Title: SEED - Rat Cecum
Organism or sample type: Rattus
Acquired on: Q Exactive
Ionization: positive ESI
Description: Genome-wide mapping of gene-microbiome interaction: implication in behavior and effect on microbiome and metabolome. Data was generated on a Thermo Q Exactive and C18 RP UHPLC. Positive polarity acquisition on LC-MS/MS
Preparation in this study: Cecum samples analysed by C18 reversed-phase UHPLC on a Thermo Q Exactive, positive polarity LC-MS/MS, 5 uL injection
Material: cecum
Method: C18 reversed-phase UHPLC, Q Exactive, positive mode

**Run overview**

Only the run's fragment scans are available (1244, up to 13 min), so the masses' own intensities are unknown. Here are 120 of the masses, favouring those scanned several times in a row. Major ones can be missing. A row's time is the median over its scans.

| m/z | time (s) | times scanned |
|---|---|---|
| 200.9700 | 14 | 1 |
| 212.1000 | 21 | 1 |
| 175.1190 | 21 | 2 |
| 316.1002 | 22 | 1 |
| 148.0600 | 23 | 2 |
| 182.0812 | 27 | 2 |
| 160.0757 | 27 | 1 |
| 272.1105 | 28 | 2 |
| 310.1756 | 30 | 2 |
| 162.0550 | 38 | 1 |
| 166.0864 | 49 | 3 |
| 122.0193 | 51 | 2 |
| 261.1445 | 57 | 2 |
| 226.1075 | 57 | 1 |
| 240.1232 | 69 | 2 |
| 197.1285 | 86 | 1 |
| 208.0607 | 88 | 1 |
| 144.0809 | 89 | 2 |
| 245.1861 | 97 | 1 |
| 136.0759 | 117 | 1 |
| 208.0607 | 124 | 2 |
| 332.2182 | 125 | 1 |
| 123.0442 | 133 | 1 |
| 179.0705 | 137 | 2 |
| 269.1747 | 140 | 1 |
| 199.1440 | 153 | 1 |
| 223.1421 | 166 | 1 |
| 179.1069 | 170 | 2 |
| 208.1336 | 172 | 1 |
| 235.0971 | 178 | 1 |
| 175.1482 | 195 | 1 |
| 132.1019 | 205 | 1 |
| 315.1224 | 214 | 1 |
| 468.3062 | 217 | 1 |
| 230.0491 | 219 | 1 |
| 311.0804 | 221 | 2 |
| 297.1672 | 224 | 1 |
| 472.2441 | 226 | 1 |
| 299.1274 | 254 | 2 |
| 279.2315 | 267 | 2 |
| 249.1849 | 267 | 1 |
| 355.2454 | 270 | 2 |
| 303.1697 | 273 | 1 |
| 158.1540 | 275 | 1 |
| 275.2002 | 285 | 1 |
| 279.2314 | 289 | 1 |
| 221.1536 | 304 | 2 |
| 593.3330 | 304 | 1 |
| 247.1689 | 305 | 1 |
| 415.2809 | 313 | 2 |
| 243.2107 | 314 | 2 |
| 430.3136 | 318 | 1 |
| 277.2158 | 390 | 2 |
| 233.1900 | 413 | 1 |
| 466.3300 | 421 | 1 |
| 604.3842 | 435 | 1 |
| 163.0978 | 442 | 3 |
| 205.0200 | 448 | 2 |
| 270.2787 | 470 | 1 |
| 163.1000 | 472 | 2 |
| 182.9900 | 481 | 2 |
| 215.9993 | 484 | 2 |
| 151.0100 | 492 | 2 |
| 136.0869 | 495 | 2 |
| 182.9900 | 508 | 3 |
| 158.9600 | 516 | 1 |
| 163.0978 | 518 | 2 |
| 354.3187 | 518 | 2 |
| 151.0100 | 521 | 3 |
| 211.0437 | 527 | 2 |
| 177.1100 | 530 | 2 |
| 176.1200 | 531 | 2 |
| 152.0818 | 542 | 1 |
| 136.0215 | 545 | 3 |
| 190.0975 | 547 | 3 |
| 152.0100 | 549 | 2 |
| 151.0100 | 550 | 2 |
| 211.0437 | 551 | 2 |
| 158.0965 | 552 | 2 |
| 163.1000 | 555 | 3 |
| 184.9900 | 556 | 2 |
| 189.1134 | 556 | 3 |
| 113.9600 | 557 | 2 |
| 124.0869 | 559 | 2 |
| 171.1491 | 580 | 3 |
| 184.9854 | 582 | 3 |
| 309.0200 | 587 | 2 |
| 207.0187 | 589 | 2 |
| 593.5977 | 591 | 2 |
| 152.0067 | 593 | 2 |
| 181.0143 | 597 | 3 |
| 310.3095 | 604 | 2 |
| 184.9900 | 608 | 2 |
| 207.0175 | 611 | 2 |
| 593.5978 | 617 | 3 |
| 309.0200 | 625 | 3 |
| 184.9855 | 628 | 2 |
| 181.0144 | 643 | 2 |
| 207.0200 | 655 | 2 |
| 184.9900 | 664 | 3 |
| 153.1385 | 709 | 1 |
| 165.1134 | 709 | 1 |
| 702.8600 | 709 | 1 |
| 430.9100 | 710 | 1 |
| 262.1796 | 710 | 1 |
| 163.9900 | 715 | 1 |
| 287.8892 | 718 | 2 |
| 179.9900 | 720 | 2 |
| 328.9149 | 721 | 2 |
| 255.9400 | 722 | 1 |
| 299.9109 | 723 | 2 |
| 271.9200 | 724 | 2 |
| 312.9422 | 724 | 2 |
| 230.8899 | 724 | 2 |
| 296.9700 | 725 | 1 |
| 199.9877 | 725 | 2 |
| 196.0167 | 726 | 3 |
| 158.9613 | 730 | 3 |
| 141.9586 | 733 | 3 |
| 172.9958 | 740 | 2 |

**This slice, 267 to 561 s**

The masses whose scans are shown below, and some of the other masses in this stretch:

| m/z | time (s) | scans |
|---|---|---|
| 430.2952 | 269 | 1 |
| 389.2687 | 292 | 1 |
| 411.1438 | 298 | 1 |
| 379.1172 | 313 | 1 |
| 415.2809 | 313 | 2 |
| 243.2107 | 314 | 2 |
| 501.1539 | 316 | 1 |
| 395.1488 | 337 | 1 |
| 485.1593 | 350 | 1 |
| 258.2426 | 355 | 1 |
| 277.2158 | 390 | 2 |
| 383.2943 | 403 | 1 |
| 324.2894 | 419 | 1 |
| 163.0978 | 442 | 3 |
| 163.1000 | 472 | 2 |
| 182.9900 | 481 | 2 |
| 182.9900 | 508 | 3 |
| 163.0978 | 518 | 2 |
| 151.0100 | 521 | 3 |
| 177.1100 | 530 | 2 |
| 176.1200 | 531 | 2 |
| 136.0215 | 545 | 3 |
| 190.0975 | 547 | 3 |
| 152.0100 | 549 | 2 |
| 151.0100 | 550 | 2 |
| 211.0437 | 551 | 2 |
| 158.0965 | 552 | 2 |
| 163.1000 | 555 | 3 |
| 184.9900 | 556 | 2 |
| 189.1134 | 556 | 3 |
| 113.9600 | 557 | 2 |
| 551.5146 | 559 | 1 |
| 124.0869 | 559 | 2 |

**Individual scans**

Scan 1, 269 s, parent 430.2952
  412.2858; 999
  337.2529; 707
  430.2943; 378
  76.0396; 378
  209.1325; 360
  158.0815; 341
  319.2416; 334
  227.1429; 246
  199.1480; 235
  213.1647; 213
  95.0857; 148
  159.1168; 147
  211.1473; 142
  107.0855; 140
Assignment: Ion formula C26H40NO4+; adduct and structure open. (p = 1.00). Class: Steroids and steroid derivatives.
Assigned peaks:
- 76.0396: C2H6NO2+
- 95.0857: C7H11+
- 107.0855: C8H11+
- 158.0815: C7H12NO3+
- 159.1168: C12H15+
- 199.1480: C15H19+
- 209.1325: C16H17+
- 211.1473: C16H19+
- 213.1647: C16H21+
- 227.1429: C16H19O+
- 319.2416: C24H31+
- 337.2529: C24H33O+
- 412.2858: C26H38NO3+
- 430.2943: precursor

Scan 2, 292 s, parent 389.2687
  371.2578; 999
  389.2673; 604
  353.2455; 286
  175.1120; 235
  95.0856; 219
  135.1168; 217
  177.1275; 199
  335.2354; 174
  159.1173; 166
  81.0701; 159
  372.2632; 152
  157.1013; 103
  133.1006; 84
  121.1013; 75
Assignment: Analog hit: Deoxycholic acid | CC(CCC(=O)O)C1CCC2C3CCC4CC(O)CCC4(C)C3CC(O)C12C | [M+H-H2O]+ | delta +13.9793 | +O -H2. (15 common, 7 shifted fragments) That gives C24H37O4+. Treat the relationship as a lead only.
Assigned peaks:
- 81.0701: C6H9+
- 95.0856: C7H11+
- 121.1013: C9H13+
- 133.1006: C10H13+
- 135.1168: C10H15+
- 157.1013: C12H13+
- 159.1173: C12H15+
- 175.1120: C12H15O+
- 177.1275: C12H17O+
- 371.2578: C24H35O3+
- 389.2673: precursor

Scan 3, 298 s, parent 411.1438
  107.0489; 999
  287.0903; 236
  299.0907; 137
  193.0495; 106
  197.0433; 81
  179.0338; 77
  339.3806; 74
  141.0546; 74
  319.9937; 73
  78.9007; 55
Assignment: C23H23O7+; most likely C23H22O7 as [M+H]+. No structure assigned. (p = 0.95). Class: Diarylheptanoids.
Assigned peaks:
- 107.0489: C7H7O+
- 141.0546: C7H9O3+
- 179.0338: C9H7O4+
- 193.0495: C10H9O4+
- 287.0903: C16H15O5+
- 299.0907: C17H15O5+

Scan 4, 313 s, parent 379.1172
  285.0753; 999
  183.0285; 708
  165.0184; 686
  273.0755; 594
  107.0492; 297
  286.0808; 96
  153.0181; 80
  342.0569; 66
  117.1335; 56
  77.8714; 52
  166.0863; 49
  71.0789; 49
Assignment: C22H19O6+; most likely C22H18O6 as [M+H]+. No structure assigned. (p = 0.99). Class: Diarylheptanoids.
Chance of each structure for C22H18O6 [M+H]+:
- 0.13 Phelligrin A, O=C1CC(c2ccc(O)cc2)Oc2cc(O)c(Cc3ccccc3O)c(O)c21
- 0.04 O=C1CC(c2ccc(O)cc2)Oc2c(Cc3ccccc3O)c(O)cc(O)c21 (in silico)
- 0.83 not listed
Assigned peaks:
- 107.0492: C7H7O+
- 153.0181: C7H5O4+
- 165.0184: C8H5O4+
- 183.0285: C8H7O5+
- 273.0755: C15H13O5+
- 285.0753: C16H13O5+

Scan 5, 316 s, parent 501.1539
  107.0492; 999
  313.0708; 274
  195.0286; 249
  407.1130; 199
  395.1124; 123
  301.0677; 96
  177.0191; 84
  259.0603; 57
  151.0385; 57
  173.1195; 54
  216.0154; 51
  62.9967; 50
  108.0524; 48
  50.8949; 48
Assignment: C29H25O8+; most likely C29H24O8 as [M+H]+. No structure assigned. (p = 0.93). Class: Diarylheptanoids.
Chance of each structure for C29H24O8 [M+H]+:
- 0.13 gericudranin D, O=C1c2c(O)c(Cc3ccc(O)cc3)c(O)c(Cc3ccc(O)cc3)c2OC(c2ccc(O)cc2)C1O
- 0.87 not listed
Assigned peaks:
- 107.0492: C7H7O+
- 151.0385: C8H7O3+
- 177.0191: C9H5O4+
- 195.0286: C9H7O5+
- 259.0603: C14H11O5+
- 313.0708: C17H13O6+
- 395.1124: C22H19O7+
- 407.1130: C23H19O7+

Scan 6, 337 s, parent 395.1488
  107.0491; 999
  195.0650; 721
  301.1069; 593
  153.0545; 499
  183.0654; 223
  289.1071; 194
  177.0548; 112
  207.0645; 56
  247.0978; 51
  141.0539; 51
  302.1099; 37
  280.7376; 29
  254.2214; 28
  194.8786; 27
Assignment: Ion formula C23H23O6+; adduct and structure open. (p = 1.00). Class: Diarylheptanoids.
Assigned peaks:
- 107.0491: C7H7O+
- 141.0539: C7H9O3+
- 153.0545: C8H9O3+
- 177.0548: C10H9O3+
- 183.0654: C9H11O4+
- 195.0650: C10H11O4+
- 207.0645: C11H11O4+
- 289.1071: C16H17O5+
- 301.1069: C17H17O5+

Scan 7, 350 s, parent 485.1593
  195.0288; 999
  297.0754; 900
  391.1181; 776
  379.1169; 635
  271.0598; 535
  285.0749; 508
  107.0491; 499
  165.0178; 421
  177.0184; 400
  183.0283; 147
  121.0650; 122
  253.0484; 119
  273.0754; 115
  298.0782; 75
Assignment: C29H25O7+; most likely C29H24O7 as [M+H]+. No structure assigned. (p = 1.00). Class: Diarylheptanoids.
Assigned peaks:
- 107.0491: C7H7O+
- 121.0650: C8H9O+
- 165.0178: C8H5O4+
- 177.0184: C9H5O4+
- 183.0283: C8H7O5+
- 195.0288: C9H7O5+
- 271.0598: C15H11O5+
- 273.0754: C15H13O5+
- 285.0749: C16H13O5+
- 297.0754: C17H13O5+
- 379.1169: C22H19O6+
- 391.1181: C23H19O6+

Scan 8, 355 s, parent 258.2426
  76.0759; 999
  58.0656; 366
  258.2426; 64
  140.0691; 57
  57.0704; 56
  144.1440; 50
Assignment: Ion formula C15H32NO2+; adduct and structure open. (p = 0.99).
Assigned peaks:
- 57.0704: C4H9+
- 58.0656: C3H8N+
- 76.0759: C3H10NO+
- 258.2426: precursor

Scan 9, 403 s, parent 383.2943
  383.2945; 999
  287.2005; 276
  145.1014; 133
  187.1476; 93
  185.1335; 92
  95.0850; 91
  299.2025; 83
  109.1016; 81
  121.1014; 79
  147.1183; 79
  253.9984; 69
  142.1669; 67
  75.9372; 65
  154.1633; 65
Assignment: Ion formula C26H39O2+; adduct and structure open. (p = 0.93).
Assigned peaks:
- 95.0850: C7H11+
- 109.1016: C8H13+
- 121.1014: C9H13+
- 145.1014: C11H13+
- 185.1335: C14H17+
- 187.1476: C14H19+
- 287.2005: C19H27O2+
- 383.2945: precursor

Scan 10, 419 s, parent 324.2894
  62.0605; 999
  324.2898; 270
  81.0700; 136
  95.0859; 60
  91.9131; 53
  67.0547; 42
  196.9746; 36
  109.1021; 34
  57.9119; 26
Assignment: [M+H]+ of NAE 18:2, C20H37NO2 (rule-based lipid annotation).
Assigned peaks:
- 62.0605: C2H8NO+
- 67.0547: C5H7+
- 81.0700: C6H9+
- 95.0859: C7H11+
- 324.2898: precursor

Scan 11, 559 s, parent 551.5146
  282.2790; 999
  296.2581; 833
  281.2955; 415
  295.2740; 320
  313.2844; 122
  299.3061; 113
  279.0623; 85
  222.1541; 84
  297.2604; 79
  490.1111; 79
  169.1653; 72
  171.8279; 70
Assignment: Best ion formula, uncertain: C34H67N2O3+. (p = 0.84).
Assigned peaks:
- 281.2955: C18H37N2+
- 282.2790: C18H36NO+
- 295.2740: C18H35N2O+
- 296.2581: C18H34NO2+
- 299.3061: C18H39N2O+
- 313.2844: C18H37N2O2+

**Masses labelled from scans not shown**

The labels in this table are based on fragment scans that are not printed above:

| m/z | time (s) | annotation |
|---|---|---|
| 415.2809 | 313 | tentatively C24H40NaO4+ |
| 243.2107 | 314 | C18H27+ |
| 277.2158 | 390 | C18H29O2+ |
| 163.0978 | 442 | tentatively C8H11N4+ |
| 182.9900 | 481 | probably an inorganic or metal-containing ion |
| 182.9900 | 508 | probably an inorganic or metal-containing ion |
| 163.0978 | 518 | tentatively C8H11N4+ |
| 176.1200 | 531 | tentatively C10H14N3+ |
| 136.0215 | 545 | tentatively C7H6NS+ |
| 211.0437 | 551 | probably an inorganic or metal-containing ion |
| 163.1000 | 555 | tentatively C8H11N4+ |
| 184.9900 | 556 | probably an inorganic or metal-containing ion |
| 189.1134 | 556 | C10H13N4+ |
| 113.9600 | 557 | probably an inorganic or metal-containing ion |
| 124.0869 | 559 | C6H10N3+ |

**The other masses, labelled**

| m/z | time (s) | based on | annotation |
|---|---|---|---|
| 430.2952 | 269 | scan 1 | C26H40NO4+ |
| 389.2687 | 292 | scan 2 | C24H37O4+ |
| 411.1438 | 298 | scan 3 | probably C23H22O7 [M+H]+ |
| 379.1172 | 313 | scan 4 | probably C22H18O6 [M+H]+ |
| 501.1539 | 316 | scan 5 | probably C29H24O8 [M+H]+ |
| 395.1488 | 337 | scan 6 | C23H23O6+ |
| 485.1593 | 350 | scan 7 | probably C29H24O7 [M+H]+ |
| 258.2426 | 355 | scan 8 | C15H32NO2+ |
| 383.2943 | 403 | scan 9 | C26H39O2+ |
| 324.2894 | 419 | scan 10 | NAE 18:2, C20H37NO2 [M+H]+ |
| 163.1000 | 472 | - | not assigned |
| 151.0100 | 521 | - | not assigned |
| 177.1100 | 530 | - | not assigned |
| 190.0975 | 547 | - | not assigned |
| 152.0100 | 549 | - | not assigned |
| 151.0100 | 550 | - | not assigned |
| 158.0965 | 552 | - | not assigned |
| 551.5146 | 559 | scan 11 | tentatively C34H67N2O3+ |